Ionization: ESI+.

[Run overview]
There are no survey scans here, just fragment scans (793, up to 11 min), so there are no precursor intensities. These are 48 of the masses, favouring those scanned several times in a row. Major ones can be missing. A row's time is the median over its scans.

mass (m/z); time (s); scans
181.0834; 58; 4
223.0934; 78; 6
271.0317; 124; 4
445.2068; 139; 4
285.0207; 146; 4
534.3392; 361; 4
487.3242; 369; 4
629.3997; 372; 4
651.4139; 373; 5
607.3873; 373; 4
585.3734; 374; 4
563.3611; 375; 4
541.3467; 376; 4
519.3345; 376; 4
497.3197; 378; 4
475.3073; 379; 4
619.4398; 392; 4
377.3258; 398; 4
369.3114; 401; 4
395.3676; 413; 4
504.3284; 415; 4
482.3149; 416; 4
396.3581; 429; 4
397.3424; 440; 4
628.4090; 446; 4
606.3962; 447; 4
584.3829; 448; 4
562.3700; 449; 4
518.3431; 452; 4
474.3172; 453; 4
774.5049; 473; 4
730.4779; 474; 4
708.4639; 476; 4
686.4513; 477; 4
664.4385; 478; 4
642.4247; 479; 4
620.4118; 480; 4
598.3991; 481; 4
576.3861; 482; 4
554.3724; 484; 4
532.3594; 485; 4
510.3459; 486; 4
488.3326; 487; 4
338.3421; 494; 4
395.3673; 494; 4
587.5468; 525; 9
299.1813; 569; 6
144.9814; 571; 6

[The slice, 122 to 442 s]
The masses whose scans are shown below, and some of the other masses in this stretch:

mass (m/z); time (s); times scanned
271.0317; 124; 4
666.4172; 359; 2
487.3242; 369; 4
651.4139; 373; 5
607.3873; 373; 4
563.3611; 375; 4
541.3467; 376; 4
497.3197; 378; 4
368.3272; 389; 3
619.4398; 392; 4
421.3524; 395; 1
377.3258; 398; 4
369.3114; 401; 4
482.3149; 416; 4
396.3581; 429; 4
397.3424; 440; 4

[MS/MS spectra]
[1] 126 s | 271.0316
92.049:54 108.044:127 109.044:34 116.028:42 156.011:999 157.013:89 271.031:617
C9H10N4O2S2, seen as [M+H]+. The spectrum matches sulfamethizole, Cc1nnc(NS(=O)(=O)c2ccc(N)cc2)s1 (MSI level 2). (Benzenoids / Benzene and substituted derivatives).
Peak formulas, by exact mass: 92.049: C6H6N+; 108.044: C6H6NO+; 116.028: C3H6N3S+; 156.011: C6H6NO2S+; 271.031: precursor

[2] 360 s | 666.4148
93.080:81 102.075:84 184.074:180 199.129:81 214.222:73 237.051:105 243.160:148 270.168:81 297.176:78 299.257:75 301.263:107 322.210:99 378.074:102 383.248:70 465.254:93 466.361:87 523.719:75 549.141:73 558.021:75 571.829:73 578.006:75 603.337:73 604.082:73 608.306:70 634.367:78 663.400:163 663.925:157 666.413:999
Lipid: PC 28:6 (C36H60NO8P, [M+H]+).
Peak formulas, by exact mass: 237.051: C8H14O6P+; 299.257: C18H35O3+; 666.413: precursor

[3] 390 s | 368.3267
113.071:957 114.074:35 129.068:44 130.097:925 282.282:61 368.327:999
Ion C21H42N3O2+, likely [M+H]+ of C21H41N3O2; structure open. Estimated probability 0.94.
Chance of each structure for C21H41N3O2 [M+H]+: CCCCCCCCCCCCCCCC(=O)NCCN1CCNC1=O (in silico): 0.24; something else: 0.76
Peak formulas, by exact mass: 113.071: C5H9N2O+; 130.097: C5H12N3O+; 368.327: precursor

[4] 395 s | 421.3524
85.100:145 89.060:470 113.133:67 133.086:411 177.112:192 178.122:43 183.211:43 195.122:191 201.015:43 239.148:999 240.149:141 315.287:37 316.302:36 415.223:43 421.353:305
Ion C23H49O6+, likely [M+H]+ of C23H48O6; structure open. Estimated probability 0.94. Likely class: Organooxygen compounds.
Chance of each structure for C23H48O6 [M+H]+: 2-[2-[2-[2-(2-tridecoxyethoxy)ethoxy]ethoxy]ethoxy]ethanol, CCCCCCCCCCCCCOCCOCCOCCOCCOCCO: 0.46; CC(C)CC(C)CC(C)CC(C)COCCOCCOCCOCCOCCO: 0.04; CC(C)CC(C)CCCC(C)CCOCCOCCOCCOCCOCCO: 0.03; something else: 0.47
Peak formulas, by exact mass: 195.122: C8H19O5+; 239.148: C10H23O6+; 421.353: precursor

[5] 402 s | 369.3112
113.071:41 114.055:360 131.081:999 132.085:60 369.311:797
Best ion formula, uncertain: C21H41N2O3+. Estimated probability 0.79.
Peak formulas, by exact mass: 113.071: C5H9N2O+; 114.055: C5H8NO2+; 131.081: C5H11N2O2+; 369.311: precursor

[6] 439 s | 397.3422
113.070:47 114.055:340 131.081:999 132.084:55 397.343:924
Ion C23H45N2O3+, likely [M+H]+ of C23H44N2O3; structure open. Estimated probability 0.79.
Chance of each structure for C23H44N2O3 [M+H]+: CCCCCCCCCCCCCCCCCC(=O)NCCN1CCOC1=O (in silico): 0.16; something else: 0.84
Peak formulas, by exact mass: 113.070: C5H9N2O+; 114.055: C5H8NO2+; 131.081: C5H11N2O2+; 397.343: precursor

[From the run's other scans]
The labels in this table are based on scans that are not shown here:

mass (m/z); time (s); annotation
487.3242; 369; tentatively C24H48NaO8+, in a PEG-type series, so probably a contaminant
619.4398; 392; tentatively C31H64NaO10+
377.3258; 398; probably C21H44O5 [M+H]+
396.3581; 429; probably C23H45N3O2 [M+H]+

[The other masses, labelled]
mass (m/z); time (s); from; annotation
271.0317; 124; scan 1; putatively sulfamethizole, C9H10N4O2S2 [M+H]+, often an added standard
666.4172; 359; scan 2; PC 28:6, C36H60NO8P [M+H]+
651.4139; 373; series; probably an ethoxylated polymer, in a series 44.026 Da apart in neutral mass
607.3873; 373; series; probably an ethoxylated polymer, in a series 44.026 Da apart in neutral mass
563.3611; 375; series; probably an ethoxylated polymer, in a series 44.026 Da apart in neutral mass
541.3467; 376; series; probably an ethoxylated polymer, in a series 44.026 Da apart in neutral mass
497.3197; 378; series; probably an ethoxylated polymer, in a series 44.026 Da apart in neutral mass
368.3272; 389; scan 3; probably C21H41N3O2 [M+H]+
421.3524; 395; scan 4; probably C23H48O6 [M+H]+
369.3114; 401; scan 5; tentatively C21H41N2O3+
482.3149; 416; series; probably an ethoxylated polymer, in a series 44.026 Da apart in neutral mass
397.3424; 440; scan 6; probably C23H44N2O3 [M+H]+